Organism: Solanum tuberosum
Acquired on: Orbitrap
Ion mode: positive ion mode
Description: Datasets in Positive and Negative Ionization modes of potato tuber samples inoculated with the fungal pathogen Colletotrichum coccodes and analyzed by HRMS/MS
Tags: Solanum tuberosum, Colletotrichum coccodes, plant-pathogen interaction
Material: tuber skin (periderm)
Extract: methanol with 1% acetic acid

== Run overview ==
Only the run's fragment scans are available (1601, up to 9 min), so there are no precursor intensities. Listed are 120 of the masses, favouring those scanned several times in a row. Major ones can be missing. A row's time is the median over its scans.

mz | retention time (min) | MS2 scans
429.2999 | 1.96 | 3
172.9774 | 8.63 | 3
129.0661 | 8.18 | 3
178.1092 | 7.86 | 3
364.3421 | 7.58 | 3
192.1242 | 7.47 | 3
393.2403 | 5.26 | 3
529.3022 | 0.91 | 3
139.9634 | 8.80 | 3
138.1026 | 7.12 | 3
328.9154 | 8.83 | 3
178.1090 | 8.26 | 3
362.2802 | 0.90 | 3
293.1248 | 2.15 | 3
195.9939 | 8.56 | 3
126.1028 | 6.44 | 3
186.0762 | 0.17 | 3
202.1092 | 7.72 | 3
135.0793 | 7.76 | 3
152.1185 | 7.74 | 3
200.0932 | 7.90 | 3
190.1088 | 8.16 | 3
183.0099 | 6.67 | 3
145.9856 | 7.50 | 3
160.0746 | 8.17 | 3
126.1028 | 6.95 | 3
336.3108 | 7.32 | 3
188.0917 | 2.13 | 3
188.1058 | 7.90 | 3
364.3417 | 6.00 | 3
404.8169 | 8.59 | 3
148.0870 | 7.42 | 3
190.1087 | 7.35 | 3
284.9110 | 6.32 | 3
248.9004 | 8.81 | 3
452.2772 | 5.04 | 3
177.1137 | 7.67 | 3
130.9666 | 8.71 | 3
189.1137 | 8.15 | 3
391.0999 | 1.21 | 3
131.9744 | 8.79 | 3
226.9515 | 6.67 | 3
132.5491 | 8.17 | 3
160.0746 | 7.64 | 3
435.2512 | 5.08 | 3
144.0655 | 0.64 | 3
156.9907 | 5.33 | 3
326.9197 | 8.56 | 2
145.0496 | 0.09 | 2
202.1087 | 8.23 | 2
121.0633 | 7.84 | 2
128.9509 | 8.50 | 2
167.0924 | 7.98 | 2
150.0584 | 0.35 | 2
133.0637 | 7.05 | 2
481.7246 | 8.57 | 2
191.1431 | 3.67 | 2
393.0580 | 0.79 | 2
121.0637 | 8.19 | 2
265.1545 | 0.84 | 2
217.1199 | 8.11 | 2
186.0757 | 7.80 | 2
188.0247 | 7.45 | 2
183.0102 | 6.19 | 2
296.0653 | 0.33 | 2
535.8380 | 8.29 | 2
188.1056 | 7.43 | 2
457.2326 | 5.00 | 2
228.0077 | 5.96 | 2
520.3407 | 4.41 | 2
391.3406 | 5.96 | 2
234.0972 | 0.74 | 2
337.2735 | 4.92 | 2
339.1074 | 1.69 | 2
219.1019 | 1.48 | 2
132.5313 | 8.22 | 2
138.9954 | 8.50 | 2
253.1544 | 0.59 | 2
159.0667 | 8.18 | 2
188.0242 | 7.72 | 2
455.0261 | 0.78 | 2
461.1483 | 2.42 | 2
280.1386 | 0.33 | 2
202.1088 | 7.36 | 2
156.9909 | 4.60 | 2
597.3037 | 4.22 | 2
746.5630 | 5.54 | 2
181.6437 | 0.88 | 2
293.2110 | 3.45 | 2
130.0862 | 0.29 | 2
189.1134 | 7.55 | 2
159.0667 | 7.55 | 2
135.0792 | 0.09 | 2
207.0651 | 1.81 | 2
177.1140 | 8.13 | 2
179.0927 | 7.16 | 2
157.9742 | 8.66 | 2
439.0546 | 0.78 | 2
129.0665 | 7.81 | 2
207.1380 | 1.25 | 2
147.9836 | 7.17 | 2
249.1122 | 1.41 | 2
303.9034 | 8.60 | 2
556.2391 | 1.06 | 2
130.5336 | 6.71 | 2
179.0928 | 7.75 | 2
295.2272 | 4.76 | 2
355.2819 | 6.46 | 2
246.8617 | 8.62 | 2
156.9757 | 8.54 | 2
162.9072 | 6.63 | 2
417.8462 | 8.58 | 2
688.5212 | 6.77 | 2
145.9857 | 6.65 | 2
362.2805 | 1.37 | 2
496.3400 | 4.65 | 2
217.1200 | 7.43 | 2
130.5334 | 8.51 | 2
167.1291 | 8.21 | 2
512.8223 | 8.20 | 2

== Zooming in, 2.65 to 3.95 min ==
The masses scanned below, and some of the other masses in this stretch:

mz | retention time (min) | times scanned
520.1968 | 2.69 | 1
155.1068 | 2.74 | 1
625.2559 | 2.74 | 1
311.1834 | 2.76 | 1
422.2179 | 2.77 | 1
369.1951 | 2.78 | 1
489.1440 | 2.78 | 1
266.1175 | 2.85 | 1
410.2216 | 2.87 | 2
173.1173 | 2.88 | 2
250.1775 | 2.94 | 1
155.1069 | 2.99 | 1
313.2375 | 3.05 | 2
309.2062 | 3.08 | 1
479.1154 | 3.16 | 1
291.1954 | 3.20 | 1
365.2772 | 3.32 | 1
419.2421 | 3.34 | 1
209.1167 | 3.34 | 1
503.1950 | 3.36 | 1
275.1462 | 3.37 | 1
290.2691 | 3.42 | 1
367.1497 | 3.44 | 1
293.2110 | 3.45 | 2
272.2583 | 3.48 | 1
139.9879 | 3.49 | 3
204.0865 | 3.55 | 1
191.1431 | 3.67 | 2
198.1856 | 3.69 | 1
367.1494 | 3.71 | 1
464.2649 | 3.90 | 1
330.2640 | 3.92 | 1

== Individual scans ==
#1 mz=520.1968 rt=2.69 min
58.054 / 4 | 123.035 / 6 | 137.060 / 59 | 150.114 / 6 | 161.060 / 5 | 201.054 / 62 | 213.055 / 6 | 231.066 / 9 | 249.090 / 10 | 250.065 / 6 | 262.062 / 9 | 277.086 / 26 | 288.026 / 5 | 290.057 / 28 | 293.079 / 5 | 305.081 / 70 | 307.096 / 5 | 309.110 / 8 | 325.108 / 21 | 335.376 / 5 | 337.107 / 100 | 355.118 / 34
Tentative composition C29H30NO8+.
Peak formulas, by exact mass:
355.118: C20H19O6+
337.107: C20H17O5+
325.108: C19H17O5+
307.096: C19H15O4+
305.081: C19H13O4+
290.057: C18H10O4+•
277.086: C18H13O3+
231.066: C13H11O4+
213.055: C13H9O3+
201.054: C12H9O3+
161.060: C10H9O2+
150.114: C6H16NO3+
137.060: C8H9O2+

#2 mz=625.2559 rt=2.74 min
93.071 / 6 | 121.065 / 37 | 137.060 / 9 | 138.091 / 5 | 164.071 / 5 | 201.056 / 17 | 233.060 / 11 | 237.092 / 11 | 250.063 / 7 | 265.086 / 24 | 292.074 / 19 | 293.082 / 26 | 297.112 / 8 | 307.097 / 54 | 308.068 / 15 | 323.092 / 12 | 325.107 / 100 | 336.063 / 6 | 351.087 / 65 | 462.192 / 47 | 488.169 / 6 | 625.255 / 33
Likely Grossamide or its isomer, COc1cc(C2Oc3c(OC)cc(C=CC(=O)NCCc4ccc(O)cc4)cc3C2C(=O)NCCc2ccc(O)cc2)ccc1O or a close isomer (C36H36N2O8, [M+H]+). Class: 2-arylbenzofuran flavonoids.
Peak formulas, by exact mass:
625.255: C36H37N2O8+ precursor
488.169: C28H26NO7+
462.192: C27H28NO6+
351.087: C20H15O6+
325.107: C19H17O5+
323.092: C19H15O5+
308.068: C18H12O5+•
307.097: C19H15O4+
297.112: C18H17O4+
293.082: C18H13O4+
292.074: C18H12O4+•
265.086: C17H13O3+
237.092: C16H13O2+
233.060: C16H9O2+
201.056: C12H9O3+
164.071: C9H10NO2+
138.091: C8H12NO+
137.060: C8H9O2+
121.065: C8H9O+
93.071: C7H9+
Ranked candidates for C36H36N2O8 [M+H]+:
Grossamide or its isomer, COc1cc(C2Oc3c(OC)cc(C=CC(=O)NCCc4ccc(O)cc4)cc3C2C(=O)NCCc2ccc(O)cc2)ccc1O 0.36
COc1cc(C=C(C(=O)NCCc2ccc(O)cc2)C(=Cc2ccc(O)c(OC)c2)C(=O)NCCc2ccc(O)cc2)ccc1O 0.05
COc1cc(O)cc(C2Oc3c(OC)cc(C=CC(=O)NCCc4ccc(O)cc4)cc3C2C(=O)NCCc2ccc(O)cc2)c1 0.03
none of these 0.56

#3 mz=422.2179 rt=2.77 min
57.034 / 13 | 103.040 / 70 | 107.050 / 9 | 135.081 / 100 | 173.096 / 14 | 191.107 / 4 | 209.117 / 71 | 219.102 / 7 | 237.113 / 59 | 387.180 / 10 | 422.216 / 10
C22H32NO7+; most likely C22H28O7 as [M+NH4]+. No structure assigned.
Peak formulas, by exact mass:
422.216: C22H32NO7+ precursor
387.180: C22H27O6+ (loss of H2O + NH3)
237.113: C13H17O4+
219.102: C13H15O3+
209.117: C12H17O3+
191.107: C12H15O2+
173.096: C12H13O+
135.081: C9H11O+
107.050: C7H7O+
103.040: C4H7O3+
57.034: C3H5O+
Ranked candidates for C22H28O7 [M+NH4]+:
CC(C)(c1ccc(OCC(O)CO)cc1)c1ccc(OCC(O)COC=O)cc1 (in silico) 0.19
CC(C)(c1ccc(OCC(O)CO)cc1)c1ccc(OCC(CO)OC=O)cc1 (in silico) 0.03
none of these 0.78

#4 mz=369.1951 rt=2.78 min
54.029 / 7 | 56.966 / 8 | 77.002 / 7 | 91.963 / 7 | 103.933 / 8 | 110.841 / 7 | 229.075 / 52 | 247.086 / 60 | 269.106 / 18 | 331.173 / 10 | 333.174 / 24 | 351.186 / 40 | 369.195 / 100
Precursor loses H2O to 351.186, 2 H2O to 333.174. Candidate ion formulas, none certain: C16H35O5P2+, score 0.19; C17H29N4O3S+, score 0.11.

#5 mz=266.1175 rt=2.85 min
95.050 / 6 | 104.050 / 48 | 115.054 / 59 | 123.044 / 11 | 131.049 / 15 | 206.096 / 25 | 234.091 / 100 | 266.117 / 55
The ion is C17H16NO2+.
Peak formulas, by exact mass:
266.117: C17H16NO2+ precursor
234.091: C16H12NO+ (loss of CH4O)
206.096: C15H12N+ (loss of C2H4O2)
131.049: C9H7O+
123.044: C7H7O2+
115.054: C9H7+
104.050: C7H6N+
95.050: C6H7O+

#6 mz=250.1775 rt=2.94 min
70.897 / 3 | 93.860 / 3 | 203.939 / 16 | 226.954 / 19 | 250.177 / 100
Tentative composition C13H25NNaO2+. Another ion of the same compound would help confirm this.

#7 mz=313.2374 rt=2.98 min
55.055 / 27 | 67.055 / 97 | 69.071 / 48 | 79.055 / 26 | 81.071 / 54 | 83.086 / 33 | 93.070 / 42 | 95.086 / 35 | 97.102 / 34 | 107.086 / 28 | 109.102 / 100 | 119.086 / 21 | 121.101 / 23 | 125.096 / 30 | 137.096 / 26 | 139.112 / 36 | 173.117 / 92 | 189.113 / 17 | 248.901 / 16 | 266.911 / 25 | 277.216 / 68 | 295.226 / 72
Level 3: related to FA 18:2;O, with +O (+15.9949 Da). So [M+H]+ of C18H32O4. The scaffold is a hypothesis.
Peak formulas, by exact mass:
295.226: C18H31O3+ (loss of H2O)
277.216: C18H29O2+ (loss of 2 H2O)
189.113: C9H17O4+
139.112: C9H15O+
137.096: C9H13O+
125.096: C8H13O+
121.101: C9H13+
119.086: C9H11+
109.102: C8H13+
107.086: C8H11+
97.102: C7H13+
95.086: C7H11+
93.070: C7H9+
83.086: C6H11+
81.071: C6H9+
79.055: C6H7+
69.071: C5H9+
67.055: C5H7+
55.055: C4H7+

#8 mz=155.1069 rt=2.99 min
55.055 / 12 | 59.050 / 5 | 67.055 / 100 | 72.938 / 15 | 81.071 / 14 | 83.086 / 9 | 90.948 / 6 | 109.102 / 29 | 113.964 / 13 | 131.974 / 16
The ion is C9H15O2+.
Peak formulas, by exact mass:
109.102: C8H13+ (loss of CH2O2)
83.086: C6H11+ (loss of C3H4O2)
81.071: C6H9+ (loss of C3H6O2)
67.055: C5H7+ (loss of C4H8O2)
59.050: C3H7O+ (loss of C6H8O)
55.055: C4H7+

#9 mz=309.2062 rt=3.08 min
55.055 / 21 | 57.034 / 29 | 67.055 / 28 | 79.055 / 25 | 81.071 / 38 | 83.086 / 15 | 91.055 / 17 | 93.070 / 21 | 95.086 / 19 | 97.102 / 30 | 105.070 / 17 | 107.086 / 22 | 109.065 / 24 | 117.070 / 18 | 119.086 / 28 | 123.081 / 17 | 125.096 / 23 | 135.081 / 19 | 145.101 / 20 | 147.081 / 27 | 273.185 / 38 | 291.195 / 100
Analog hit: alprostadil | CCCCCC(O)C=CC1C(O)CC(=O)C1CCCCCCC(=O)O | [M+H-H2O]+ | delta -28.0313 | -C2H4. That gives C18H29O4+. Treat the relationship as a lead only.
Peak formulas, by exact mass:
291.195: C18H27O3+ (loss of H2O)
273.185: C18H25O2+ (loss of 2 H2O)
147.081: C10H11O+
145.101: C11H13+
119.086: C9H11+
117.070: C9H9+
109.065: C7H9O+
107.086: C8H11+
105.070: C8H9+
95.086: C7H11+
93.070: C7H9+
91.055: C7H7+
83.086: C6H11+
81.071: C6H9+
79.055: C6H7+
67.055: C5H7+
57.034: C3H5O+
55.055: C4H7+

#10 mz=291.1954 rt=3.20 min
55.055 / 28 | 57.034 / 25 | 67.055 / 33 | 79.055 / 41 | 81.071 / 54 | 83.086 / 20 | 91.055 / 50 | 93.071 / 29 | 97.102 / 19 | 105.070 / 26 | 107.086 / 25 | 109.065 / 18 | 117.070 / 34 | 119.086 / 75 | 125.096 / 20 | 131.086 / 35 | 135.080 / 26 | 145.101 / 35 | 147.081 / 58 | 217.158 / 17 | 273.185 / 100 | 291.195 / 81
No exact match. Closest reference: FA 18:2;O3 ([M+H-2H2O]+ 293.2111), shifted by -2.0157 (-H2). Ion formula C18H27O3+. Treat the relationship as a lead only.
Peak formulas, by exact mass:
291.195: C18H27O3+ precursor
273.185: C18H25O2+ (loss of H2O)
147.081: C10H11O+
145.101: C11H13+
135.080: C9H11O+
131.086: C10H11+
125.096: C8H13O+
119.086: C9H11+
117.070: C9H9+
109.065: C7H9O+
107.086: C8H11+
105.070: C8H9+
97.102: C7H13+
93.071: C7H9+
91.055: C7H7+
83.086: C6H11+
81.071: C6H9+
79.055: C6H7+
67.055: C5H7+
55.055: C4H7+

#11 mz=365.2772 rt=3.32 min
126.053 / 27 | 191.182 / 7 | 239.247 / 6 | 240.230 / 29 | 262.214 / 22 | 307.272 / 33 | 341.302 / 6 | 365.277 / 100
[M+Na]+ of C19H38N2O3: Lauramidopropyl betaine, CCCCCCCCCCCC(=O)NCCC[N+](C)(C)CC(=O)[O-], or an isomer much like it.
Peak formulas, by exact mass:
365.277: C19H38N2NaO3+ precursor
307.272: C17H36N2NaO+ (loss of C2H2O2)
262.214: C15H29NNaO+
239.247: C15H31N2+
126.053: C4H9NNaO2+

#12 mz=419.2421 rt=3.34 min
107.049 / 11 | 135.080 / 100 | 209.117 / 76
[M+H]+ of C24H34O6, probably CC(C)OCC(O)COc1ccc(C(C)(C)c2ccc(OCC(O)CO)cc2)cc1.
Peak formulas, by exact mass:
209.117: C12H17O3+
135.080: C9H11O+
107.049: C7H7O+
Ranked candidates for C24H34O6 [M+H]+:
CC(C)OCC(O)COc1ccc(C(C)(C)c2ccc(OCC(O)CO)cc2)cc1 0.72
none of these 0.28

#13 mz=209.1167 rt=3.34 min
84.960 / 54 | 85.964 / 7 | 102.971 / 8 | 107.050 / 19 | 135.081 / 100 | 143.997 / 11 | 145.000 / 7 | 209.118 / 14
Tentative composition C12H17O3+. This spectrum alone may not be enough to confirm it.
Peak formulas, by exact mass:
209.118: C12H17O3+ precursor
135.081: C9H11O+ (loss of C3H6O2)
107.050: C7H7O+

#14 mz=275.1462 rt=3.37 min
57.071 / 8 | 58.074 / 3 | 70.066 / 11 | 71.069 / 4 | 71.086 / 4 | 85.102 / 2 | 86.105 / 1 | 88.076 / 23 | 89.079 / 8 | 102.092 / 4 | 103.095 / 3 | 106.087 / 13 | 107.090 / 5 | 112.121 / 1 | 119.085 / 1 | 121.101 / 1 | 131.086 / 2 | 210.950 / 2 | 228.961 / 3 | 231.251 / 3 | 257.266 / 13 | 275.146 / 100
Low-mass fragments fit 131.086 C10H11+, 121.101 C9H13+, 119.085 C9H11+, 106.087 C4H12NO2+, 85.102 C6H13+, 71.086 C5H11+, 70.066 C4H8N+, 57.071 C4H9+.

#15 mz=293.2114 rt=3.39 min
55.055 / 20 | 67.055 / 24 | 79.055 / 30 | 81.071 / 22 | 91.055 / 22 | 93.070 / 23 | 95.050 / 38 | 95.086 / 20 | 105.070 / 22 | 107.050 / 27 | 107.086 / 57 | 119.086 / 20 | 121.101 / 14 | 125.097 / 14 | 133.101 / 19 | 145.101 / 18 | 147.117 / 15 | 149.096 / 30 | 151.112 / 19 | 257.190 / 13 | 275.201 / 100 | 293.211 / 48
The ion is C18H29O3+.
Peak formulas, by exact mass:
293.211: C18H29O3+ precursor
275.201: C18H27O2+ (loss of H2O)
257.190: C18H25O+ (loss of 2 H2O)
151.112: C10H15O+
149.096: C10H13O+
147.117: C11H15+
145.101: C11H13+
133.101: C10H13+
125.097: C8H13O+
121.101: C9H13+
119.086: C9H11+
107.086: C8H11+
107.050: C7H7O+
105.070: C8H9+
95.086: C7H11+
95.050: C6H7O+
93.070: C7H9+
91.055: C7H7+
81.071: C6H9+
79.055: C6H7+
67.055: C5H7+
55.055: C4H7+

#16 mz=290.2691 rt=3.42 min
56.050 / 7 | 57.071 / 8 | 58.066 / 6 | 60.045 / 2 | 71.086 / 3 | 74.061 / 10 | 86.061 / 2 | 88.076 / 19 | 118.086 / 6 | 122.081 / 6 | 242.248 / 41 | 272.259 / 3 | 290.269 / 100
The ion is C16H36NO3+.
Peak formulas, by exact mass:
290.269: C16H36NO3+ precursor
272.259: C16H34NO2+ (loss of H2O)
242.248: C15H32NO+ (loss of CH4O2)
122.081: C4H12NO3+
118.086: C5H12NO2+
88.076: C4H10NO+
86.061: C4H8NO+
74.061: C3H8NO+
71.086: C5H11+
60.045: C2H6NO+
58.066: C3H8N+
57.071: C4H9+
56.050: C3H6N+

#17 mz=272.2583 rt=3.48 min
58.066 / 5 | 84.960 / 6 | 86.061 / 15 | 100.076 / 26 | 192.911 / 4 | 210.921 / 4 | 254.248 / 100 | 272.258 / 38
The ion is C16H34NO2+.
Peak formulas, by exact mass:
272.258: C16H34NO2+ precursor
254.248: C16H32NO+ (loss of H2O)
100.076: C5H10NO+
86.061: C4H8NO+
58.066: C3H8N+

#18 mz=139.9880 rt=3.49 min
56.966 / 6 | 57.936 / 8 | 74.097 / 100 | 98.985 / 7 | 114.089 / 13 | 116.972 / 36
Reads as inorganic or metal-containing ion. A better scan would help confirm this.

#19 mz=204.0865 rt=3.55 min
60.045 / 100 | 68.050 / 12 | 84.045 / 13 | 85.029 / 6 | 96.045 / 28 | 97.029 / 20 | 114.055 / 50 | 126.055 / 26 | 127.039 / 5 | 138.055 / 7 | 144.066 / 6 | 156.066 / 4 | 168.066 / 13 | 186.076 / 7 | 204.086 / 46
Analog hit: Glucosamine | NC1C(O)OC(CO)C(O)C1O | [M+H-H2O]+ | delta +42.0106 | +C2H2O. That gives C8H14NO5+. The formula is firmer than the structure.
Peak formulas, by exact mass:
204.086: C8H14NO5+ precursor
186.076: C8H12NO4+ (loss of H2O)
168.066: C8H10NO3+ (loss of 2 H2O)
156.066: C7H10NO3+ (loss of CH4O2)
144.066: C6H10NO3+ (loss of C2H4O2)
138.055: C7H8NO2+
127.039: C6H7O3+ (loss of C2H7NO2)
126.055: C6H8NO2+ (loss of C2H6O3)
114.055: C5H8NO2+ (loss of C3H6O3)
97.029: C5H5O2+
96.045: C5H6NO+
85.029: C4H5O2+
84.045: C4H6NO+
68.050: C4H6N+
60.045: C2H6NO+

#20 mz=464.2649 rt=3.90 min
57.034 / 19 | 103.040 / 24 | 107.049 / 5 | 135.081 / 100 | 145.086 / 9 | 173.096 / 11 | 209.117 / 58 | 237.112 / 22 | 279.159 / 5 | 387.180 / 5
C25H38NO7+; most likely C25H34O7 as [M+NH4]+. No structure assigned. Class: Benzene and substituted derivatives.
Peak formulas, by exact mass:
387.180: C22H27O6+
279.159: C16H23O4+
237.112: C13H17O4+
209.117: C12H17O3+
173.096: C12H13O+
145.086: C7H13O3+
135.081: C9H11O+
107.049: C7H7O+
103.040: C4H7O3+
57.034: C3H5O+

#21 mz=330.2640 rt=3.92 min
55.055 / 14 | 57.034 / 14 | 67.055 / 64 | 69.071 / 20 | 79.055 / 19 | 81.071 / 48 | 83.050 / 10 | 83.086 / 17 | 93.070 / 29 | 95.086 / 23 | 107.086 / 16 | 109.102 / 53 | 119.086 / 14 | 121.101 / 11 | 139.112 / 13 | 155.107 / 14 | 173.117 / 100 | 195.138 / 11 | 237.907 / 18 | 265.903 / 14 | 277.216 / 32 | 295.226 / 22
C18H36NO4+; most likely C18H32O4 as [M+NH4]+. No structure assigned.
Peak formulas, by exact mass:
295.226: C18H31O3+ (loss of H2O + NH3)
277.216: C18H29O2+ (loss of 2 H2O + NH3)
173.117: C9H17O3+
155.107: C9H15O2+
139.112: C9H15O+
121.101: C9H13+
119.086: C9H11+
109.102: C8H13+
107.086: C8H11+
95.086: C7H11+
93.070: C7H9+
83.086: C6H11+
83.050: C5H7O+
81.071: C6H9+
79.055: C6H7+
69.071: C5H9+
67.055: C5H7+
57.034: C3H5O+
55.055: C4H7+

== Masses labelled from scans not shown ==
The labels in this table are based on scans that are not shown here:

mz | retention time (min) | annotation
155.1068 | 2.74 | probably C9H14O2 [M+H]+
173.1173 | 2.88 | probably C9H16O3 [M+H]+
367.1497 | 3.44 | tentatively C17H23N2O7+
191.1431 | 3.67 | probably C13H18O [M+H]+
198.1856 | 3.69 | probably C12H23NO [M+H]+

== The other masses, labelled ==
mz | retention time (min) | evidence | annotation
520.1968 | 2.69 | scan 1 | tentatively C29H30NO8+
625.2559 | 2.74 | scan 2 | likely Grossamide or its isomer, C36H36N2O8 [M+H]+
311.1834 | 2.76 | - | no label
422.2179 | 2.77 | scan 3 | probably C22H28O7 [M+NH4]+
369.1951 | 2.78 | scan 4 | no label
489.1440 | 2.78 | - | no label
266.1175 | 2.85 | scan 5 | C17H16NO2+
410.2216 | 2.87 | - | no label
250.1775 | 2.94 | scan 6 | tentatively C13H25NNaO2+
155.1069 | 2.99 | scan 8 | C9H15O2+
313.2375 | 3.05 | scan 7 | probably C18H32O4 [M+H]+
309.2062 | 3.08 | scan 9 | C18H29O4+
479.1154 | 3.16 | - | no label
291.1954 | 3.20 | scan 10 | C18H27O3+
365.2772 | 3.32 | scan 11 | Lauramidopropyl betaine or an isomer, C19H38N2O3 [M+Na]+, usually a lab contaminant
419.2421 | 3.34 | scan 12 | likely CC(C)OCC(O)COc1ccc(C(C)(C)c2ccc(OCC(O)CO)cc2)cc1, C24H34O6 [M+H]+, usually a lab contaminant
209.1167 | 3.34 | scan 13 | tentatively C12H17O3+
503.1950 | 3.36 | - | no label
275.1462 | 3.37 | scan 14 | no label
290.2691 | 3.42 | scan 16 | C16H36NO3+
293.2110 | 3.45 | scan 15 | C18H29O3+
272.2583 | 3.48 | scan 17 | C16H34NO2+
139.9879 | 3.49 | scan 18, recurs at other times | probably an inorganic or metal-containing ion (perhaps background, or a peak's tail)
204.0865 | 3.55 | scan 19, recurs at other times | C8H14NO5+ (perhaps background, or a peak's tail)
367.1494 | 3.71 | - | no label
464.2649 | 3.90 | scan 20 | probably C25H34O7 [M+NH4]+
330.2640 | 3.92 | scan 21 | probably C18H32O4 [M+NH4]+